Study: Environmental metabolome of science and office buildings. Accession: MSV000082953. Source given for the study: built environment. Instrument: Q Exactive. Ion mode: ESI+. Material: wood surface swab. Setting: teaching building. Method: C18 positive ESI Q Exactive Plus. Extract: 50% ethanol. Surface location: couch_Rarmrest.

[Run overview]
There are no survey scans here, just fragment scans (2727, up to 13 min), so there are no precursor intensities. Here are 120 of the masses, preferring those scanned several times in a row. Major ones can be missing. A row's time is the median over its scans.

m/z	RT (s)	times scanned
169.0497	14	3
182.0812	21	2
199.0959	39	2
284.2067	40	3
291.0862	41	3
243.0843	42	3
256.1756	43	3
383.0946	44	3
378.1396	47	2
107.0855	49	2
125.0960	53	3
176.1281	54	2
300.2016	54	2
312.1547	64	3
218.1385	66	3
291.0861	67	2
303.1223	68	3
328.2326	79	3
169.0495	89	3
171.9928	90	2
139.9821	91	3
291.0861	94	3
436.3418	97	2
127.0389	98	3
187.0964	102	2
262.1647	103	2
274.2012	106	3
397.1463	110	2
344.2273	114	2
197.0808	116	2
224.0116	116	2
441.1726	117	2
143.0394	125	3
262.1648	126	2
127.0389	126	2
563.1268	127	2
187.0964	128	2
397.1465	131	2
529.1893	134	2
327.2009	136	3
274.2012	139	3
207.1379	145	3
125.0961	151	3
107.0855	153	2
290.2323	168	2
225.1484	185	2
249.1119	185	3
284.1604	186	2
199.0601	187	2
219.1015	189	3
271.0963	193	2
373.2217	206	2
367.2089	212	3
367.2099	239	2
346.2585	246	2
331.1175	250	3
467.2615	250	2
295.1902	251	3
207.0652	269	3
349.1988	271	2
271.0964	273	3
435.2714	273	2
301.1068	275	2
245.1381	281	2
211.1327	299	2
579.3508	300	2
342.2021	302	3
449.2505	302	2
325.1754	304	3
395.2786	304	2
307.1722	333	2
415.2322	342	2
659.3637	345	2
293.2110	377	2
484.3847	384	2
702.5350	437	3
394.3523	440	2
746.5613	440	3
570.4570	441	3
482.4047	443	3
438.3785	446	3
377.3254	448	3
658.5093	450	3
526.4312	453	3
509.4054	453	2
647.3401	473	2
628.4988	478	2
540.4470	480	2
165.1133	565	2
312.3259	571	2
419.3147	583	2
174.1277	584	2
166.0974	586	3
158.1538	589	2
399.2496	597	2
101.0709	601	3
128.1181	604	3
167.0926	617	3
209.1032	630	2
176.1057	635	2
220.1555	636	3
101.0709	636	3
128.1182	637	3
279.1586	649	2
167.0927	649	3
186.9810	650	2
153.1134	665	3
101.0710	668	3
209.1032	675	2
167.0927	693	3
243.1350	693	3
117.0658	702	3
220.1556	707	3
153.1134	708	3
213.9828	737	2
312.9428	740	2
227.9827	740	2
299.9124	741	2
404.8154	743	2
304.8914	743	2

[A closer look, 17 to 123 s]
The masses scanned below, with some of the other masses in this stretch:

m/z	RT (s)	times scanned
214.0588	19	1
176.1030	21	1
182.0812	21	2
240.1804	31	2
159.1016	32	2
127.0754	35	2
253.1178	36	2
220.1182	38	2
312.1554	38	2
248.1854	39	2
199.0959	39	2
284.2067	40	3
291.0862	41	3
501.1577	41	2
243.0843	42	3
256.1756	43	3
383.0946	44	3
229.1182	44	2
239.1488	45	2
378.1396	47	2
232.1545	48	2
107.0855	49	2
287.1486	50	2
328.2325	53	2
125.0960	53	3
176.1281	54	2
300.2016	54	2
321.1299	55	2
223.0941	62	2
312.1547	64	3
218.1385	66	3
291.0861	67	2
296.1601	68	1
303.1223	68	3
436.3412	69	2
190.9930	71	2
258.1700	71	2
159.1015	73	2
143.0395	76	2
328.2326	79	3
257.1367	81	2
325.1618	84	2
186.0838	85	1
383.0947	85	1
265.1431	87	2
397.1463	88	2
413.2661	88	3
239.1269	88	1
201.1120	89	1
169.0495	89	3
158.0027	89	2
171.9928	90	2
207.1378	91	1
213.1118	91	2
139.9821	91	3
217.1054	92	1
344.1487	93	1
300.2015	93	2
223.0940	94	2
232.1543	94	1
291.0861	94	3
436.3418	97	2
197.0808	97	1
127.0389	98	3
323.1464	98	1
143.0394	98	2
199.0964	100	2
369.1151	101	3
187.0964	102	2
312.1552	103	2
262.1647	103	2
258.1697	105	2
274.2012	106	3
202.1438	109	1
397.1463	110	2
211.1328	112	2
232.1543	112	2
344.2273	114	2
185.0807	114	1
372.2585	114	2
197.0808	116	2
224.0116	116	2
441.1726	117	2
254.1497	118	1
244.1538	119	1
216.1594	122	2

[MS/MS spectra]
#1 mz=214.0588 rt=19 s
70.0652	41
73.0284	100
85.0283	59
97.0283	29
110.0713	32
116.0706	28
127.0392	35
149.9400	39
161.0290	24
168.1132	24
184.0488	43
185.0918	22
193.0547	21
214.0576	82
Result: Ion formula probably C6H13KN3O3+. Another ion of the same compound would help confirm this.
Assigned peaks:
  m/z 70.0652 C4H8N+
  m/z 73.0284 C3H5O2+
  m/z 85.0283 C4H5O2+
  m/z 97.0283 C5H5O2+
  m/z 110.0713 C5H8N3+
  m/z 116.0706 C5H10NO2+
  m/z 184.0488 C5H11KN3O2+
  m/z 214.0576 C6H13KN3O3+ precursor

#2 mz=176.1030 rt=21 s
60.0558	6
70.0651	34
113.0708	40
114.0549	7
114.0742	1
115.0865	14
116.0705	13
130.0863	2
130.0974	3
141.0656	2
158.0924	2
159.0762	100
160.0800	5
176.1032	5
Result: Putatively Citrulline (C6H13N3O3, [M+H]+): NC(=O)NCCCC(N)C(=O)O. Class: Carboxylic acids and derivatives.
Assigned peaks:
  m/z 70.0651 C4H8N+
  m/z 113.0708 C5H9N2O+
  m/z 114.0549 C5H8NO2+
  m/z 115.0865 C5H11N2O+
  m/z 116.0705 C5H10NO2+ (piece *CCCC(N)C(=O)O)
  m/z 141.0656 C6H9N2O2+
  m/z 159.0762 C6H11N2O3+
  m/z 176.1032 C6H14N3O3+ precursor

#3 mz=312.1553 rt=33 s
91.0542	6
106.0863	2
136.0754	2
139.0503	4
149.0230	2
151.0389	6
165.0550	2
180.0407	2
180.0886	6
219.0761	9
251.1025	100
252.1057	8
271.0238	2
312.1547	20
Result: Fragments with one fitting formula: 91.0542 C7H7+. Tentative formulas, best first: C14H22N3O5+, score 0.42.

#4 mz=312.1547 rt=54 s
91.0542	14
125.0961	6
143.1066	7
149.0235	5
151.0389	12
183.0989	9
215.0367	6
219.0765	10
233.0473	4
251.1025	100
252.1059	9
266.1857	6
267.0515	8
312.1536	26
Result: Fragments with one fitting formula: 143.1066 C8H15O2+, 125.0961 C8H13O+, 91.0542 C7H7+.

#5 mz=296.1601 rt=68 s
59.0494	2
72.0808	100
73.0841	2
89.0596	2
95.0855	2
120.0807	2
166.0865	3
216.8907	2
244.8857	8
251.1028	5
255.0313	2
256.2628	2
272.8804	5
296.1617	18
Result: Ion formula probably C14H22N3O4+.
Assigned peaks:
  m/z 72.0808 C4H10N+
  m/z 251.1028 C12H15N2O4+
  m/z 296.1617 C14H22N3O4+ precursor

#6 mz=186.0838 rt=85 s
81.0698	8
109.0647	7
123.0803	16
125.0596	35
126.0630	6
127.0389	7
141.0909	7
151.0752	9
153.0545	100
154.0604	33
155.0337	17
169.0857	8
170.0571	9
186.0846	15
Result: Tentatively 3,4,5-Trimethoxyphenol, COc1cc(O)cc(OC)c1OC or a related isomer (C9H12O4, [M+H]+). Likely class: Phenols. What was isolated is the M+1 isotope of that ion.

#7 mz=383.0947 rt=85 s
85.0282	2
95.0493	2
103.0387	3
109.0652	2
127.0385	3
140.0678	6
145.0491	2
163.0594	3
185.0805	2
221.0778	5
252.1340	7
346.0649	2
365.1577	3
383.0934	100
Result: Ion formula probably C15H20NaO10+. This scan alone may not settle the call.
Assigned peaks:
  m/z 85.0282 C4H5O2+
  m/z 95.0493 C6H7O+
  m/z 103.0387 C4H7O3+
  m/z 109.0652 C7H9O+
  m/z 127.0385 C6H7O3+
  m/z 145.0491 C6H9O4+
  m/z 163.0594 C6H11O5+
  m/z 185.0805 C9H13O4+
  m/z 221.0778 C10H14NaO4+
  m/z 383.0934 C15H20NaO10+ precursor

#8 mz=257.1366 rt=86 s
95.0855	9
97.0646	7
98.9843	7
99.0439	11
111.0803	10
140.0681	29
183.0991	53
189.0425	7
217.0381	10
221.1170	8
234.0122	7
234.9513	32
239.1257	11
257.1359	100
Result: Mass differences fit H2O to 239.1257. Fragments with one fitting formula: 111.0803 C7H11O+, 99.0439 C5H7O2+, 97.0646 C6H9O+, 95.0855 C7H11+.

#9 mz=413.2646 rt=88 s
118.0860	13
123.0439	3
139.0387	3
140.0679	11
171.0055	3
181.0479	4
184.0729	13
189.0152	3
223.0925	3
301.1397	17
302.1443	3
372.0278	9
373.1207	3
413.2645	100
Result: Fragments with one fitting formula: 139.0387 C7H7O3+, 123.0439 C7H7O2+, 118.0860 C5H12NO2+.

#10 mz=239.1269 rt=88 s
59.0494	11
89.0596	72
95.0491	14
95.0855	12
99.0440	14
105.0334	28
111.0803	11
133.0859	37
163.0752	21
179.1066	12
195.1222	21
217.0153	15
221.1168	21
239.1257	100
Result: Mass differences fit H2O to 221.1168, C2H4O2 to 179.1066. Tentative formulas, best first: C13H19O4+, score 0.84. The first would be C13H18O4 as [M+H]+. If C13H19O4+: fragment formulas: 221.1168 C13H17O3+, 179.1066 C11H15O2+, 163.0752 C10H11O2+, 133.0859 C6H13O3+, 111.0803 C7H11O+, 105.0334 C7H5O+, 99.0440 C5H7O2+, 95.0855 C7H11+, 95.0491 C6H7O+, 89.0596 C4H9O2+, 59.0494 C3H7O+.

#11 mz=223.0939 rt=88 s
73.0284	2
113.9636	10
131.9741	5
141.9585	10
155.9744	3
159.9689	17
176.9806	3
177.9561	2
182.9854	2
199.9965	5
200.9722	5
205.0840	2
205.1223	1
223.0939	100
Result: Ion formula probably C10H16NaO4+. Another ion of the same compound would help confirm this.

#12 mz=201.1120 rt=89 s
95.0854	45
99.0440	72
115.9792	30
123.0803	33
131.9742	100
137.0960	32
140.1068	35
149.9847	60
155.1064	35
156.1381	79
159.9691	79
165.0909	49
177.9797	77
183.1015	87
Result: Ion formula probably C10H17O4+. Much of the strong signal is not assigned to this ion.

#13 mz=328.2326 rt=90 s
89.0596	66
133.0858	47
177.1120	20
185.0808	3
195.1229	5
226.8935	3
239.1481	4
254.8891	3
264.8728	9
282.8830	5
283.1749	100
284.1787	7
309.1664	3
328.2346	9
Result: [M+NH4]+ of C14H30O7; best candidate, uncertain: CCOCCOCCOCCOCCOCCOCCO. Likely class: Organooxygen compounds.
Assigned peaks:
  m/z 89.0596 C4H9O2+
  m/z 133.0858 C6H13O3+
  m/z 177.1120 C8H17O4+
  m/z 195.1229 C8H19O5+
  m/z 239.1481 C10H23O6+
  m/z 283.1749 C12H27O7+
  m/z 328.2346 C14H34NO7+ precursor
Chance of each structure for C14H30O7 [M+NH4]+:
  0.62 CCOCCOCCOCCOCCOCCOCCO
  0.38 none of these

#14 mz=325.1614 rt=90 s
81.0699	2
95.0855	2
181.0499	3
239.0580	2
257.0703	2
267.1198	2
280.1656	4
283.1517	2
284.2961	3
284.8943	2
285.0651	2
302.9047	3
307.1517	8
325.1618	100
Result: The ion is C15H26NaO6+. This scan alone may not settle the call.

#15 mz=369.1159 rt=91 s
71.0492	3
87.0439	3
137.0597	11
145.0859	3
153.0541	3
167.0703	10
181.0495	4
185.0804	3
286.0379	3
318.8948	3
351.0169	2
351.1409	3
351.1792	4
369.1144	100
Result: Ion formula probably C15H22NaO9+. This scan alone may not settle the call.
Assigned peaks:
  m/z 71.0492 C4H7O+
  m/z 87.0439 C4H7O2+
  m/z 137.0597 C8H9O2+
  m/z 145.0859 C7H13O3+
  m/z 153.0541 C8H9O3+
  m/z 167.0703 C9H11O3+
  m/z 181.0495 C9H9O4+
  m/z 185.0804 C9H13O4+
  m/z 369.1144 C15H22NaO9+ precursor
Chance of each structure for C15H22O9 [M+Na]+:
  0.13 aucubin, OCC1=CC(O)C2C=COC(OC3OC(CO)C(O)C(O)C3O)C12
  0.87 none of these

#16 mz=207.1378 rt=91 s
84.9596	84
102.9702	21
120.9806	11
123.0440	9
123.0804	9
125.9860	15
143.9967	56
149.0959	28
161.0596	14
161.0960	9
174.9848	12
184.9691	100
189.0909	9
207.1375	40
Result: The ion is C13H19O2+. This scan alone may not settle the call. Much of the strong signal is not assigned to this ion.

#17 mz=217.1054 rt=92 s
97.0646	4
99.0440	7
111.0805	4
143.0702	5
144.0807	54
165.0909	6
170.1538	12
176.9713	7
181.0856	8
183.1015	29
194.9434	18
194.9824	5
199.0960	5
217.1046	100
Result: Fragments with one fitting formula: 165.0909 C10H13O2+, 143.0702 C7H11O3+, 111.0805 C7H11O+, 99.0440 C5H7O2+, 97.0646 C6H9O+.

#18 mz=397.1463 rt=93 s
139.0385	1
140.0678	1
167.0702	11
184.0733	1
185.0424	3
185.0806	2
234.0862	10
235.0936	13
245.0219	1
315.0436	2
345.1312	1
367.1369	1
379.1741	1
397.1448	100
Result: Tentatively Dihydrosyringin, COc1cc(CCCO)cc(OC)c1OC1OC(CO)C(O)C(O)C1O or a related isomer (C17H26O9, [M+Na]+).
Assigned peaks:
  m/z 139.0385 C7H7O3+
  m/z 167.0702 C9H11O3+
  m/z 185.0424 C6H10NaO5+
  m/z 185.0806 C9H13O4+
  m/z 234.0862 C11H15NaO4+•
  m/z 235.0936 C11H16NaO4+
  m/z 367.1369 C16H24NaO8+
  m/z 397.1448 C17H26NaO9+ precursor
Chance of each structure for C17H26O9 [M+Na]+:
  0.41 Dihydrosyringin, COc1cc(CCCO)cc(OC)c1OC1OC(CO)C(O)C(O)C1O
  0.59 none of these

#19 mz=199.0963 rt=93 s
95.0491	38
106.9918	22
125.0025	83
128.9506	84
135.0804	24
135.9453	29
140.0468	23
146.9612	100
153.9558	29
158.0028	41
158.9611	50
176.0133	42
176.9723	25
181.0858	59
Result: Likely formula C10H14O4 ([M+H]+, ion C10H15O4+). Much of the strong signal is not assigned to this ion.

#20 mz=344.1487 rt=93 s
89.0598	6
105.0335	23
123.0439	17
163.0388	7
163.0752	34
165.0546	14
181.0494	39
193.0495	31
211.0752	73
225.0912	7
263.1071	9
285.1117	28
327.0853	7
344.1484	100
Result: Likely formula C19H18O5 ([M+NH4]+, ion C19H22NO5+).
Assigned peaks:
  m/z 105.0335 C7H5O+
  m/z 123.0439 C7H7O2+
  m/z 163.0388 C9H7O3+
  m/z 163.0752 C10H11O2+
  m/z 165.0546 C9H9O3+
  m/z 181.0494 C9H9O4+
  m/z 193.0495 C10H9O4+
  m/z 211.0752 C14H11O2+
  m/z 225.0912 C15H13O2+
  m/z 263.1071 C18H15O2+
  m/z 285.1117 C17H17O4+
  m/z 344.1484 C19H22NO5+ precursor

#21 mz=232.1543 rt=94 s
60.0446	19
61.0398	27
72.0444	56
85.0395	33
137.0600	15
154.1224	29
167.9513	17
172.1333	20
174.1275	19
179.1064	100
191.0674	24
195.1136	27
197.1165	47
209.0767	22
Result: Ion formula probably C11H22NO4+.
Assigned peaks:
  m/z 137.0600 C8H9O2+
  m/z 154.1224 C9H16NO+
  m/z 172.1333 C9H18NO2+
  m/z 179.1064 C11H15O2+
  m/z 197.1165 C11H17O3+

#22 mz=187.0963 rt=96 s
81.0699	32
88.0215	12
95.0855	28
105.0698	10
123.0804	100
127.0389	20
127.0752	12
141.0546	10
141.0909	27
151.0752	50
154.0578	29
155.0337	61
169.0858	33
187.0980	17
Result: Likely formula C9H14O4 ([M+H]+, ion C9H15O4+).
Assigned peaks:
  m/z 81.0699 C6H9+
  m/z 95.0855 C7H11+
  m/z 105.0698 C8H9+
  m/z 123.0804 C8H11O+
  m/z 127.0389 C6H7O3+
  m/z 127.0752 C7H11O2+
  m/z 141.0546 C7H9O3+
  m/z 141.0909 C8H13O2+
  m/z 151.0752 C9H11O2+
  m/z 169.0858 C9H13O3+
  m/z 187.0980 C9H15O4+ precursor

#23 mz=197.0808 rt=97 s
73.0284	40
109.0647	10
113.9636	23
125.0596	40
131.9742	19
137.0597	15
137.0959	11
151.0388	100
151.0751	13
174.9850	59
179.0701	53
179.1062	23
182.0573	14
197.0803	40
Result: Likely formula C10H12O4 ([M+H]+, ion C10H13O4+). Likely class: Organooxygen compounds.
Assigned peaks:
  m/z 73.0284 C3H5O2+
  m/z 109.0647 C7H9O+
  m/z 125.0596 C7H9O2+
  m/z 137.0597 C8H9O2+
  m/z 151.0388 C8H7O3+
  m/z 151.0751 C9H11O2+
  m/z 179.0701 C10H11O3+
  m/z 182.0573 C9H10O4+•
  m/z 197.0803 C10H13O4+ precursor
Chance of each structure for C10H12O4 [M+H]+:
  0.20 beta-Hydroxypropiovanillone, COc1cc(C(=O)CCO)ccc1O
  0.80 none of these

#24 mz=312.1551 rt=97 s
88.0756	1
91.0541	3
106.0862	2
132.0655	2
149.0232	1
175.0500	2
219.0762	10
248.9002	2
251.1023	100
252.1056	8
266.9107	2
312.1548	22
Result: Tentative formulas, best first: C14H22N3O5+, score 0.85. The first would be C14H21N3O5 as [M+H]+. If C14H22N3O5+: peaks explained: 251.1023 C12H15N2O4+, 219.0762 C11H11N2O3+.

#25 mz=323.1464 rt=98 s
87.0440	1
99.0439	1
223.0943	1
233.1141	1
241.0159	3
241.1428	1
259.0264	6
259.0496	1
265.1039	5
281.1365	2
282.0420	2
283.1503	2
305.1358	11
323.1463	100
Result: Likely formula C15H24O6 ([M+Na]+, ion C15H24NaO6+).
Assigned peaks:
  m/z 87.0440 C4H7O2+
  m/z 99.0439 C5H7O2+
  m/z 223.0943 C10H16NaO4+
  m/z 233.1141 C12H18NaO3+
  m/z 241.1428 C13H21O4+
  m/z 265.1039 C12H18NaO5+
  m/z 281.1365 C13H22NaO5+
  m/z 305.1358 C15H22NaO5+
  m/z 323.1463 C15H24NaO6+ precursor

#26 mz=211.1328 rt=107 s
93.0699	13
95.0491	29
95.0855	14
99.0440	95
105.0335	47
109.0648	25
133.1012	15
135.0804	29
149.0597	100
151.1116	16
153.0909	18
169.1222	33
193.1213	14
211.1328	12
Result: The ion is C12H19O3+.
Assigned peaks:
  m/z 93.0699 C7H9+
  m/z 95.0491 C6H7O+
  m/z 95.0855 C7H11+
  m/z 99.0440 C5H7O2+
  m/z 105.0335 C7H5O+
  m/z 109.0648 C7H9O+
  m/z 133.1012 C10H13+
  m/z 135.0804 C9H11O+
  m/z 149.0597 C9H9O2+
  m/z 151.1116 C10H15O+
  m/z 153.0909 C9H13O2+
  m/z 169.1222 C10H17O2+
  m/z 193.1213 C12H17O2+
  m/z 211.1328 C12H19O3+ precursor

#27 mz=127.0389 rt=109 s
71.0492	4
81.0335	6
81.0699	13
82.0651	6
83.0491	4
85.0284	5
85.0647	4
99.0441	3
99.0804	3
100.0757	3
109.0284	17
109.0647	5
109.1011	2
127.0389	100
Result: The ion is C6H7O3+.
Assigned peaks:
  m/z 71.0492 C4H7O+
  m/z 81.0335 C5H5O+
  m/z 83.0491 C5H7O+
  m/z 85.0284 C4H5O2+
  m/z 99.0441 C5H7O2+
  m/z 109.0284 C6H5O2+
  m/z 127.0389 C6H7O3+ precursor

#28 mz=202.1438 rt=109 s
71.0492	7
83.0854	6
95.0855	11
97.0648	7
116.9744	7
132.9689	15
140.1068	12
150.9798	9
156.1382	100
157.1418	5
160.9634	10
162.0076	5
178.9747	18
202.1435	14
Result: The ion is C10H20NO3+.
Assigned peaks:
  m/z 71.0492 C4H7O+
  m/z 83.0854 C6H11+
  m/z 95.0855 C7H11+
  m/z 97.0648 C6H9O+
  m/z 140.1068 C8H14NO+
  m/z 156.1382 C9H18NO+
  m/z 202.1435 C10H20NO3+ precursor

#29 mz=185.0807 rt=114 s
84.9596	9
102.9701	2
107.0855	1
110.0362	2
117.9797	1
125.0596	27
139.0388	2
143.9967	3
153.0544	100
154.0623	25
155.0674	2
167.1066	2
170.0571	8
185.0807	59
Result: 3,4,5-Trimethoxyphenol, C9H12O4, [M+H]+, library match (level 2). SMILES COc1cc(O)cc(OC)c1OC No standard was run, so an isomer is possible.
Assigned peaks:
  m/z 125.0596 C7H9O2+
  m/z 139.0388 C7H7O3+
  m/z 153.0544 C8H9O3+
  m/z 154.0623 C8H10O3+•
  m/z 185.0807 C9H13O4+ precursor

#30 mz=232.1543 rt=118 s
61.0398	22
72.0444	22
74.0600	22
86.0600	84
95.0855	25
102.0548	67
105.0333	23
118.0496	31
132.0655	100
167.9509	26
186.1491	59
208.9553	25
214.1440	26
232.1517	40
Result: The ion is C11H22NO4+.
Assigned peaks:
  m/z 72.0444 C3H6NO+
  m/z 74.0600 C3H8NO+
  m/z 86.0600 C4H8NO+
  m/z 95.0855 C7H11+
  m/z 102.0548 C4H8NO2+
  m/z 105.0333 C7H5O+
  m/z 118.0496 C4H8NO3+
  m/z 132.0655 C5H10NO3+
  m/z 186.1491 C10H20NO2+
  m/z 214.1440 C11H20NO3+
  m/z 232.1517 C11H22NO4+ precursor

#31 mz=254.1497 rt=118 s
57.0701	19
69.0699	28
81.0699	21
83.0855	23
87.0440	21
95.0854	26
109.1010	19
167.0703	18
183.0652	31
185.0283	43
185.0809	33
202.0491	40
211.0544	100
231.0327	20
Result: Fragments with one fitting formula: 167.0703 C9H11O3+, 109.1010 C8H13+, 95.0854 C7H11+, 87.0440 C4H7O2+, 83.0855 C6H11+, 81.0699 C6H9+, 69.0699 C5H9+, 57.0701 C4H9+.

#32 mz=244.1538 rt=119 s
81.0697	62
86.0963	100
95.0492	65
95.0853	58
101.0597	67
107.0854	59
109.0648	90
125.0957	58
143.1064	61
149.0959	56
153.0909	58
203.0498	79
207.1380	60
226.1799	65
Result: The ion is C12H22NO4+.
Assigned peaks:
  m/z 81.0697 C6H9+
  m/z 95.0492 C6H7O+
  m/z 95.0853 C7H11+
  m/z 101.0597 C5H9O2+
  m/z 107.0854 C8H11+
  m/z 109.0648 C7H9O+
  m/z 125.0957 C8H13O+
  m/z 143.1064 C8H15O2+
  m/z 149.0959 C10H13O+
  m/z 153.0909 C9H13O2+

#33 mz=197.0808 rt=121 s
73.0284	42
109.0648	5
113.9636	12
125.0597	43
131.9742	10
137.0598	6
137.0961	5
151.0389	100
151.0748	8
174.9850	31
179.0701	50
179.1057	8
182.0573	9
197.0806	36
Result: The ion is C10H13O4+. Likely class: Organooxygen compounds.
Assigned peaks:
  m/z 73.0284 C3H5O2+
  m/z 109.0648 C7H9O+
  m/z 125.0597 C7H9O2+
  m/z 137.0598 C8H9O2+
  m/z 151.0389 C8H7O3+
  m/z 151.0748 C9H11O2+
  m/z 179.0701 C10H11O3+
  m/z 197.0806 C10H13O4+ precursor

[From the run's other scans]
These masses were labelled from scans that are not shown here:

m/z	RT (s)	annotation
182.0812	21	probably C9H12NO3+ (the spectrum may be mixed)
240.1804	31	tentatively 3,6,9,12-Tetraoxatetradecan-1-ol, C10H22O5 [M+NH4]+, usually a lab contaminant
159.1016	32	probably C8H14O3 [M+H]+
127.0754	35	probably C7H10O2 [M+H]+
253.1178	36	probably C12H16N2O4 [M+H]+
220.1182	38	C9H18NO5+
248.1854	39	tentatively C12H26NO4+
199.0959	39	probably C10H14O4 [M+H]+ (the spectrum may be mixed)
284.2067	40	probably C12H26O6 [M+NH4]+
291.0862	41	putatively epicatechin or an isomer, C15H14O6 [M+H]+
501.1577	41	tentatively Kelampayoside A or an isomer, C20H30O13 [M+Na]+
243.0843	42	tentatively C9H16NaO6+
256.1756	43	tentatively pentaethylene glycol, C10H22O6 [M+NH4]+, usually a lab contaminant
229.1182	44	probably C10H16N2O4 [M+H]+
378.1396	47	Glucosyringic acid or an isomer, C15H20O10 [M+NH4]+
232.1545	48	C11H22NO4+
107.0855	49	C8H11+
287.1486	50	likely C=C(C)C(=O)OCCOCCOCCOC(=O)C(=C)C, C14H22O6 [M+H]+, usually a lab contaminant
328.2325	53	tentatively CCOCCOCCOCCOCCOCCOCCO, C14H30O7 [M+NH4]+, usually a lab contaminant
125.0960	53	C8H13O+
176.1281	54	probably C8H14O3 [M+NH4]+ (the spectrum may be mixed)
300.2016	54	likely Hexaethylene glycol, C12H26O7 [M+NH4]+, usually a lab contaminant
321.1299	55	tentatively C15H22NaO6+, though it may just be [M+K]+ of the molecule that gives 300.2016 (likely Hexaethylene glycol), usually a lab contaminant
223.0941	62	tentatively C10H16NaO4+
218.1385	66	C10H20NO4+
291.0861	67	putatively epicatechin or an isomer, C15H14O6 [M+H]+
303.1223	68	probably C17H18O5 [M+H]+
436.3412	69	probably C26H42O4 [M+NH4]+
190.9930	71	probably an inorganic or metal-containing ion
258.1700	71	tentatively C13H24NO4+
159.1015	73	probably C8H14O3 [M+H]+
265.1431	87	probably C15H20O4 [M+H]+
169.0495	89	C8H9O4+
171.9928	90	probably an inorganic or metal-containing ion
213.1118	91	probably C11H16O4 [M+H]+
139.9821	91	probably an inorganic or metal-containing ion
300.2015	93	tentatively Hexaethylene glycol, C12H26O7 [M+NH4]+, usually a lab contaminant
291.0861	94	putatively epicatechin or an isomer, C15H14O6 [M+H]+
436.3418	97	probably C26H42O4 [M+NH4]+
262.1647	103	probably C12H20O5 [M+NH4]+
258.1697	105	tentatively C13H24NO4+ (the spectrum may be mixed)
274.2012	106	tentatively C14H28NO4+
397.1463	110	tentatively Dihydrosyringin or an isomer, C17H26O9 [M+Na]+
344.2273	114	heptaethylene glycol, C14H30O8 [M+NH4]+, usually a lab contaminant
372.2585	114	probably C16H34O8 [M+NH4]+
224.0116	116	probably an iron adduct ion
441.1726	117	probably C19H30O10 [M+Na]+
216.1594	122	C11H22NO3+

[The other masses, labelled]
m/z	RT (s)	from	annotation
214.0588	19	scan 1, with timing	probably [M+K]+ of the molecule that gives 176.1030 (putatively Citrulline)
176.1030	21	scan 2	putatively Citrulline, C6H13N3O3 [M+H]+
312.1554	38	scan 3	unknown
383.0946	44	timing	probably [M+Na]+ of the molecule that gives 378.1396 (Glucosyringic acid or an isomer)
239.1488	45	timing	probably [M+H]+ of the molecule that gives 256.1756 (tentatively pentaethylene glycol), usually a lab contaminant
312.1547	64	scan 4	unknown
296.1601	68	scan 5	tentatively C14H22N3O4+
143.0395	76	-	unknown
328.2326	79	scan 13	tentatively CCOCCOCCOCCOCCOCCOCCO, C14H30O7 [M+NH4]+, usually a lab contaminant
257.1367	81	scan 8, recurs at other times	unknown (perhaps background, or a peak's tail)
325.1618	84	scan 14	probably C15H26NaO6+
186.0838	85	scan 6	perhaps an isotope peak of C9H13O4+
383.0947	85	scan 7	tentatively C15H20NaO10+
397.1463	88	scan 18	tentatively Dihydrosyringin or an isomer, C17H26O9 [M+Na]+
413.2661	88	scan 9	unknown
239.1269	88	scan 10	unknown
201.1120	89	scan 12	tentatively C10H17O4+ (the spectrum may be mixed)
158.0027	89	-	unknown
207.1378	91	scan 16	probably C13H19O2+ (the spectrum may be mixed)
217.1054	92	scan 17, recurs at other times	unknown (perhaps background, or a peak's tail)
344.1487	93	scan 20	probably C19H18O5 [M+NH4]+
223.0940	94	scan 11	tentatively C10H16NaO4+
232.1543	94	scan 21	tentatively C11H22NO4+
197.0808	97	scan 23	probably C10H12O4 [M+H]+
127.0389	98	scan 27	C6H7O3+
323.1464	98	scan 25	probably C15H24O6 [M+Na]+
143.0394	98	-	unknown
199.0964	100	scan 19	probably C10H14O4 [M+H]+ (the spectrum may be mixed)
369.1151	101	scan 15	tentatively C15H22NaO9+
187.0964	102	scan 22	probably C9H14O4 [M+H]+
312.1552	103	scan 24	unknown
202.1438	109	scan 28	C10H20NO3+
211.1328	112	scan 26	C12H19O3+
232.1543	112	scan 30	C11H22NO4+
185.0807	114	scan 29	putatively 3,4,5-Trimethoxyphenol, C9H12O4 [M+H]+
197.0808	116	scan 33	C10H13O4+
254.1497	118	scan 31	unknown
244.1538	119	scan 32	C12H22NO4+

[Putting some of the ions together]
- At 21 s, 2 masses probably come from one molecule, putatively Citrulline (C6H13N3O3): 176.1030 [M+H]+ and 214.0588 [M+K]+.
- At 43 s, 2 masses probably come from one molecule, tentatively pentaethylene glycol (C10H22O6), usually a lab contaminant: 256.1756 [M+NH4]+ and 239.1488 [M+H]+.
- At 47 s, 2 masses probably come from one molecule, Glucosyringic acid or an isomer (C15H20O10): 378.1396 [M+NH4]+ and 383.0946 [M+Na]+.